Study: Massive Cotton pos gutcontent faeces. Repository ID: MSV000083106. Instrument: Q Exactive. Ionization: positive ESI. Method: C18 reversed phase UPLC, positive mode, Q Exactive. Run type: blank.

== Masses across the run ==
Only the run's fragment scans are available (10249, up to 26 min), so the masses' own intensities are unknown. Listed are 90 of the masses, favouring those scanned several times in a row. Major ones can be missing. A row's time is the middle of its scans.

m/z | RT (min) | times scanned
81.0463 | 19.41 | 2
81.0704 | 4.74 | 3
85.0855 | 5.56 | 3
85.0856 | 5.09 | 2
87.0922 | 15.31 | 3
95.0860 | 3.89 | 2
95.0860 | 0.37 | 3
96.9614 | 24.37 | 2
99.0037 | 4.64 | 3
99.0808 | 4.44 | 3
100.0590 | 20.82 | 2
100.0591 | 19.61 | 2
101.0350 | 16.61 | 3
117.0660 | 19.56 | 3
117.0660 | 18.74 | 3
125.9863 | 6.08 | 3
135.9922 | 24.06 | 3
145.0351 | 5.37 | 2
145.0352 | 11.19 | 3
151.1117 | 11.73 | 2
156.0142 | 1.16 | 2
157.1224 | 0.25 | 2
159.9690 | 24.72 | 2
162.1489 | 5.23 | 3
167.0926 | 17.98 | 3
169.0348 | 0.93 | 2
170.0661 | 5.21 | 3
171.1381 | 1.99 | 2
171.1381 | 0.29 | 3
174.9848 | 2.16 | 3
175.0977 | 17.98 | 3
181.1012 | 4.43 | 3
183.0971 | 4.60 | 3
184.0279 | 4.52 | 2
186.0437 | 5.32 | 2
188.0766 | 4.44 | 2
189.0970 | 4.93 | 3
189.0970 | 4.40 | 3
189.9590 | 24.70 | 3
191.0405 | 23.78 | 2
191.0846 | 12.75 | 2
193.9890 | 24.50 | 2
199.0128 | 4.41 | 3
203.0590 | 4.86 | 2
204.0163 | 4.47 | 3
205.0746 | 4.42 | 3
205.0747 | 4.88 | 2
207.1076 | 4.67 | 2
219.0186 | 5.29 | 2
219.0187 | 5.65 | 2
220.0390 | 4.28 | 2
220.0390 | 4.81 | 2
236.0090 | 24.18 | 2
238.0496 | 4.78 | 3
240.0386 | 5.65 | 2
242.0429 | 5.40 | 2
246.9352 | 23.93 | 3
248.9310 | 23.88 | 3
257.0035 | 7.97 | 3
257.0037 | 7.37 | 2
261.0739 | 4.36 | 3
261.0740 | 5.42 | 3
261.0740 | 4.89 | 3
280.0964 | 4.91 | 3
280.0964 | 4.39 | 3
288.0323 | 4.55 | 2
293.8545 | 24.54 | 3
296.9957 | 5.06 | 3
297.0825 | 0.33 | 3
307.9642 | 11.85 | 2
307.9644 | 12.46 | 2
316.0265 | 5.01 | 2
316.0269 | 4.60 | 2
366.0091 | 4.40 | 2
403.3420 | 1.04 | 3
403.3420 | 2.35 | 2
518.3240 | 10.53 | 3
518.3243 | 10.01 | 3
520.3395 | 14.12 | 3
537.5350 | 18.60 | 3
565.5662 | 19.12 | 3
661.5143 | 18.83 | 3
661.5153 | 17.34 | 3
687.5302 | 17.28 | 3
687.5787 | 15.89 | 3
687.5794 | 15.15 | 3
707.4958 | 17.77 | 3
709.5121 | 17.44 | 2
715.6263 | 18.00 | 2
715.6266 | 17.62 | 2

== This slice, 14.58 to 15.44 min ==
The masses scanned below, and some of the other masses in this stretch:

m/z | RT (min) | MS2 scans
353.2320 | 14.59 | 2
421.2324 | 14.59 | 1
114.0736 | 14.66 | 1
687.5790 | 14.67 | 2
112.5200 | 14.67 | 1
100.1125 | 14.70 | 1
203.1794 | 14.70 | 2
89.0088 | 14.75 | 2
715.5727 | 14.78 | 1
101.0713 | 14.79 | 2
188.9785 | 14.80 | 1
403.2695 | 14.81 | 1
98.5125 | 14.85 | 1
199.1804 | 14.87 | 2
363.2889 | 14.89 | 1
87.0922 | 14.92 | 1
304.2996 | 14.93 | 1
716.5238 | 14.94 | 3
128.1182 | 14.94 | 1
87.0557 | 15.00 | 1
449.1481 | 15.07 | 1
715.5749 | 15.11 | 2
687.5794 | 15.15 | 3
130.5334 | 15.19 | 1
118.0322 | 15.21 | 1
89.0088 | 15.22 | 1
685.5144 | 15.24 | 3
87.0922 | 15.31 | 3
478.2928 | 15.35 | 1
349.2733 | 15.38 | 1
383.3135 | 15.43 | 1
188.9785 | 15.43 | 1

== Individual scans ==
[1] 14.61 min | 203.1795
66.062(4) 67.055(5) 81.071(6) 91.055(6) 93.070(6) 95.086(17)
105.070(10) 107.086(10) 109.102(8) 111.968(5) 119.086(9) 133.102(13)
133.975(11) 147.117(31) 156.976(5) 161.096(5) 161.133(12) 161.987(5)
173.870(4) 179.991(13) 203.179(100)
Composition C15H23+; not identified further.
Peak assignments:
67.055 = C5H7+
81.071 = C6H9+
91.055 = C7H7+
93.070 = C7H9+
95.086 = C7H11+
105.070 = C8H9+
107.086 = C8H11+
109.102 = C8H13+
119.086 = C9H11+
133.102 = C10H13+
147.117 = C11H15+
161.133 = C12H17+
203.179 = C15H23+ precursor

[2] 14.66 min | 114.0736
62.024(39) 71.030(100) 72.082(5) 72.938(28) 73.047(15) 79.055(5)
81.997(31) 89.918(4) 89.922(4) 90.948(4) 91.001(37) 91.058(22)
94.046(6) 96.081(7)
No annotation.

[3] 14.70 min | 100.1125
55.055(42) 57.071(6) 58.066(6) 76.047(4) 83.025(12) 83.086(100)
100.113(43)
Composition C6H14N+; not identified further. Class: Organonitrogen compounds.
Peak assignments:
55.055 = C4H7+
57.071 = C4H9+
58.066 = C3H8N+
83.086 = C6H11+
100.113 = C6H14N+ precursor

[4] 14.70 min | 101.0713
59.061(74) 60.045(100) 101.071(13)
Composition C4H9N2O+; not identified further. Class: Carboxylic acids and derivatives.
Peak assignments:
59.061 = C2H7N2+
60.045 = C2H6NO+
101.071 = C4H9N2O+ precursor

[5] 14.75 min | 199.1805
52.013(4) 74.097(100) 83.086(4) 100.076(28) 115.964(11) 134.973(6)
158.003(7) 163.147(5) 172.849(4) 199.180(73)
C11H23N2O+; most likely C11H22N2O as [M+H]+. No structure assigned. Class: Organic carbonic acids and derivatives.
Peak assignments:
74.097 = C4H12N+
83.086 = C6H11+
100.076 = C5H10NO+
199.180 = C11H23N2O+ precursor
Structure candidates for C11H22N2O [M+H]+, most likely first:
3-cyclohexyl-1,1-diethylurea, CCN(CC)C(=O)NC1CCCCC1: 0.19
other: 0.81

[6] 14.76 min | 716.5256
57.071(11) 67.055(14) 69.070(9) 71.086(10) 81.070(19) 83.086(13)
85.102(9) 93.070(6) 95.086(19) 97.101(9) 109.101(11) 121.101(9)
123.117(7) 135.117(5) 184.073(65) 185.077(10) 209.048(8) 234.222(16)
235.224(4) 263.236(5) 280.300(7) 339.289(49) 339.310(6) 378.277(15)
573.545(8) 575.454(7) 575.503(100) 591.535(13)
Best ion formula, uncertain: C39H75NO8P+. A better scan would help confirm this.
Peak assignments:
57.071 = C4H9+
67.055 = C5H7+
69.070 = C5H9+
71.086 = C5H11+
81.070 = C6H9+
83.086 = C6H11+
85.102 = C6H13+
93.070 = C7H9+
95.086 = C7H11+
97.101 = C7H13+
109.101 = C8H13+
121.101 = C9H13+
123.117 = C9H15+
135.117 = C10H15+
184.073 = C5H15NO4P+
234.222 = C16H28N+
280.300 = C19H38N+
339.289 = C21H39O3+
378.277 = C19H41NO4P+
573.545 = C35H73O5+
575.503 = C37H67O4+
591.535 = C38H71O4+

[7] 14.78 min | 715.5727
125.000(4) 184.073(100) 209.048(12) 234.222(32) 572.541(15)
sphingomyelin; SM 35:2;O2; C40H79N2O6P; [M+H]+.
Peak assignments:
125.000 = C2H6O4P+
184.073 = C5H15NO4P+
234.222 = C16H28N+
572.541 = C38H70NO2+

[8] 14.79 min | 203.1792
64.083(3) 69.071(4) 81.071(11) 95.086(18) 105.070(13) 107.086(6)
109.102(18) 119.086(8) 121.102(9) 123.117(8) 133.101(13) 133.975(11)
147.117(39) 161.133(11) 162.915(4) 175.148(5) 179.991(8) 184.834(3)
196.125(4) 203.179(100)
Composition C15H23+; not identified further.
Peak assignments:
69.071 = C5H9+
81.071 = C6H9+
95.086 = C7H11+
105.070 = C8H9+
107.086 = C8H11+
109.102 = C8H13+
119.086 = C9H11+
121.102 = C9H13+
123.117 = C9H15+
133.101 = C10H13+
147.117 = C11H15+
161.133 = C12H17+
175.148 = C13H19+
203.179 = C15H23+ precursor

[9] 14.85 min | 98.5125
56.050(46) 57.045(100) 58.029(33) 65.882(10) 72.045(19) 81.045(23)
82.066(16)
No annotation.

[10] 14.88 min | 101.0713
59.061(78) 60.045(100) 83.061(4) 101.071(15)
Composition C4H9N2O+; not identified further.
Peak assignments:
59.061 = C2H7N2+
60.045 = C2H6NO+
83.061 = C4H7N2+
101.071 = C4H9N2O+ precursor

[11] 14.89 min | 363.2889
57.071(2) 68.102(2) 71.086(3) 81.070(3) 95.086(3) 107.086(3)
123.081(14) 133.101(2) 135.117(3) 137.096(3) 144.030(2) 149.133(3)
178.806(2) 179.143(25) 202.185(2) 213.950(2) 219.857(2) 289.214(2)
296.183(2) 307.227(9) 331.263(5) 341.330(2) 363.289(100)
Tentatively methyl 11-(3,4-dimethyl-5-pentylfuran-2-yl)undec-10-enoate, CCCCCc1oc(C=CCCCCCCCCC(=O)OC)c(C)c1C or a related isomer (C23H38O3, [M+H]+).
Peak assignments:
57.071 = C4H9+
71.086 = C5H11+
81.070 = C6H9+
95.086 = C7H11+
107.086 = C8H11+
123.081 = C8H11O+
133.101 = C10H13+
135.117 = C10H15+
137.096 = C9H13O+
149.133 = C11H17+
179.143 = C12H19O+
307.227 = C19H31O3+
331.263 = C22H35O2+
363.289 = C23H39O3+ precursor

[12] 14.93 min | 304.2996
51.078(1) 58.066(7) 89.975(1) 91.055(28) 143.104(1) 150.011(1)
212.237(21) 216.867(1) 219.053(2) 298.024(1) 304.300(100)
[M]+ of C21H38N: Benzododecinium, CCCCCCCCCCCC[N+](C)(C)Cc1ccccc1, or an isomer much like it. Class: Benzene and substituted derivatives.
Peak assignments:
58.066 = C3H8N+
91.055 = C7H7+
212.237 = C14H30N+
304.300 = C21H38N+ precursor

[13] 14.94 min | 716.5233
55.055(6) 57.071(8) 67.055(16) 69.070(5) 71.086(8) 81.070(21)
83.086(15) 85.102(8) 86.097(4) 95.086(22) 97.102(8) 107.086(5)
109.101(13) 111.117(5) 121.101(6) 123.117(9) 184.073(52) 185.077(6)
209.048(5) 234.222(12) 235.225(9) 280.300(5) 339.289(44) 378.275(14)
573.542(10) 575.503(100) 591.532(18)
Composition C39H75NO8P+; not identified further. Class: Glycerophospholipids.
Peak assignments:
55.055 = C4H7+
57.071 = C4H9+
67.055 = C5H7+
69.070 = C5H9+
71.086 = C5H11+
81.070 = C6H9+
83.086 = C6H11+
85.102 = C6H13+
86.097 = C5H12N+
95.086 = C7H11+
97.102 = C7H13+
107.086 = C8H11+
109.101 = C8H13+
111.117 = C8H15+
121.101 = C9H13+
123.117 = C9H15+
184.073 = C5H15NO4P+
234.222 = C16H28N+
280.300 = C19H38N+
575.503 = C37H67O4+

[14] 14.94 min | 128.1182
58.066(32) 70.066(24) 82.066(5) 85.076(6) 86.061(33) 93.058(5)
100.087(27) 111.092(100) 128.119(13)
Composition C6H14N3+; not identified further.
Peak assignments:
58.066 = C3H8N+
70.066 = C4H8N+
82.066 = C5H8N+
85.076 = C4H9N2+
100.087 = C4H10N3+
111.092 = C6H11N2+
128.119 = C6H14N3+ precursor
Structure candidates for C6H13N3 [M+H]+, most likely first:
3-(3-aminopropylamino)propanenitrile, N#CCCNCCCN: 0.10
(2-methyl-1,4,5,6-tetrahydropyrimidin-6-yl)methanamine, CC1=NCCC(CN)N1: 0.06
other: 0.84

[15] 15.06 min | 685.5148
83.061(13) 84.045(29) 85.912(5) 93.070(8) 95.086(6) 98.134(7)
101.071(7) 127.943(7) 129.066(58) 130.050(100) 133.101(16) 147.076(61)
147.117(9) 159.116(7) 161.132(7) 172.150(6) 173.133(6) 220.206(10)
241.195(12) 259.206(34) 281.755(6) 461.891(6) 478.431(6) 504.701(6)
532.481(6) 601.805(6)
C41H69N2O6+; most likely C41H68N2O6 as [M+H]+. No structure assigned. Class: Carboxylic acids and derivatives.
Peak assignments:
83.061 = C4H7N2+
84.045 = C4H6NO+
93.070 = C7H9+
95.086 = C7H11+
101.071 = C4H9N2O+
129.066 = C5H9N2O2+
130.050 = C5H8NO3+
133.101 = C10H13+
147.076 = C5H11N2O3+
147.117 = C11H15+
161.132 = C12H17+
173.133 = C13H17+
220.206 = C15H26N+
259.206 = C18H27O+

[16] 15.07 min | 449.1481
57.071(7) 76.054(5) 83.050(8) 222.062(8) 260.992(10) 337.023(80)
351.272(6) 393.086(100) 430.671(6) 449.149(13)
Neutral losses: C4H8 to 393.086. Low-mass fragments fit 83.050 C5H7O+, 57.071 C4H9+. Candidate ion formulas, none certain: C21H26N2O7P+, score 0.27.

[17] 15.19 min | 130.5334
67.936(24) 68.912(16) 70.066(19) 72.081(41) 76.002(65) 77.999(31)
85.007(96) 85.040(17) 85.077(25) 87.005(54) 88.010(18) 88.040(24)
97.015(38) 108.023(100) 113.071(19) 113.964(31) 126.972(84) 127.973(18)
Unassigned.

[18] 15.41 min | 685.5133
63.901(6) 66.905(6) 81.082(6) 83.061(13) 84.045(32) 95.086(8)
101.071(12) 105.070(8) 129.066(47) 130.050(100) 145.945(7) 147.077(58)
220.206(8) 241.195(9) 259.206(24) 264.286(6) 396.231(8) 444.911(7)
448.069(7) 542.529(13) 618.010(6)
C41H69N2O6+; most likely C41H68N2O6 as [M+H]+. No structure assigned. Class: Carboxylic acids and derivatives.
Peak assignments:
83.061 = C4H7N2+
84.045 = C4H6NO+
95.086 = C7H11+
101.071 = C4H9N2O+
105.070 = C8H9+
129.066 = C5H9N2O2+
130.050 = C5H8NO3+
147.077 = C5H11N2O3+
241.195 = C18H25+
259.206 = C18H27O+

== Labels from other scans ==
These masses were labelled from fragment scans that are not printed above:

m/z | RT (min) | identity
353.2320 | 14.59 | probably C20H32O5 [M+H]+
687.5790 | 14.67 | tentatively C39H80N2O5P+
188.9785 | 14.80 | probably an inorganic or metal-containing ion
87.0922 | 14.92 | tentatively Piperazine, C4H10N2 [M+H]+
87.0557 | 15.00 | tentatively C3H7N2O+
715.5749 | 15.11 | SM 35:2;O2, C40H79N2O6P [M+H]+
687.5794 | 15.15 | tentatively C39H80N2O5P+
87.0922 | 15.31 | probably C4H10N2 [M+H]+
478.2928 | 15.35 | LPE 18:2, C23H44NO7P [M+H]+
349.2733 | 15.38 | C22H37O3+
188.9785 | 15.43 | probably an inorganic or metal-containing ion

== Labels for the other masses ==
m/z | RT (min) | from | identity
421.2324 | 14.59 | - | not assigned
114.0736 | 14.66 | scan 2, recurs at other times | not assigned (perhaps background, or a peak's tail)
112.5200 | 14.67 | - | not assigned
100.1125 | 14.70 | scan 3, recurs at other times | C6H14N+ (perhaps background, or a peak's tail)
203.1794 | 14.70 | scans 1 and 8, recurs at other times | C15H23+ (perhaps background, or a peak's tail)
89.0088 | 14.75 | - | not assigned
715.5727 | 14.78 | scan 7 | SM 35:2;O2, C40H79N2O6P [M+H]+
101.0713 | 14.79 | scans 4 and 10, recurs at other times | C4H9N2O+ (perhaps background, or a peak's tail)
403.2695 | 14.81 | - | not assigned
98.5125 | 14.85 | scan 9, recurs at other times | not assigned (perhaps background, or a peak's tail)
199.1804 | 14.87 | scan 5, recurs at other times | probably C11H22N2O [M+H]+ (perhaps background, or a peak's tail)
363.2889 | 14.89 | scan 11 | tentatively methyl 11-(3,4-dimethyl-5-pentylfuran-2-yl)undec-10-enoate or an isomer, C23H38O3 [M+H]+
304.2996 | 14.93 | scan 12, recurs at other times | Benzododecinium or an isomer, C21H38N [M]+, usually a lab contaminant (perhaps background, or a peak's tail)
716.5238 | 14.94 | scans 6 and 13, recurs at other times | tentatively C39H75NO8P+ (perhaps background, or a peak's tail)
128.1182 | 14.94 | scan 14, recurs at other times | C6H14N3+ (perhaps background, or a peak's tail)
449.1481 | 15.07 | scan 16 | not assigned
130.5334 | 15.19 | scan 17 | not assigned
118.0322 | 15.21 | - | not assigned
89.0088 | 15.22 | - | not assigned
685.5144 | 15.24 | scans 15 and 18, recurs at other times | probably C41H68N2O6 [M+H]+ (perhaps background, or a peak's tail)
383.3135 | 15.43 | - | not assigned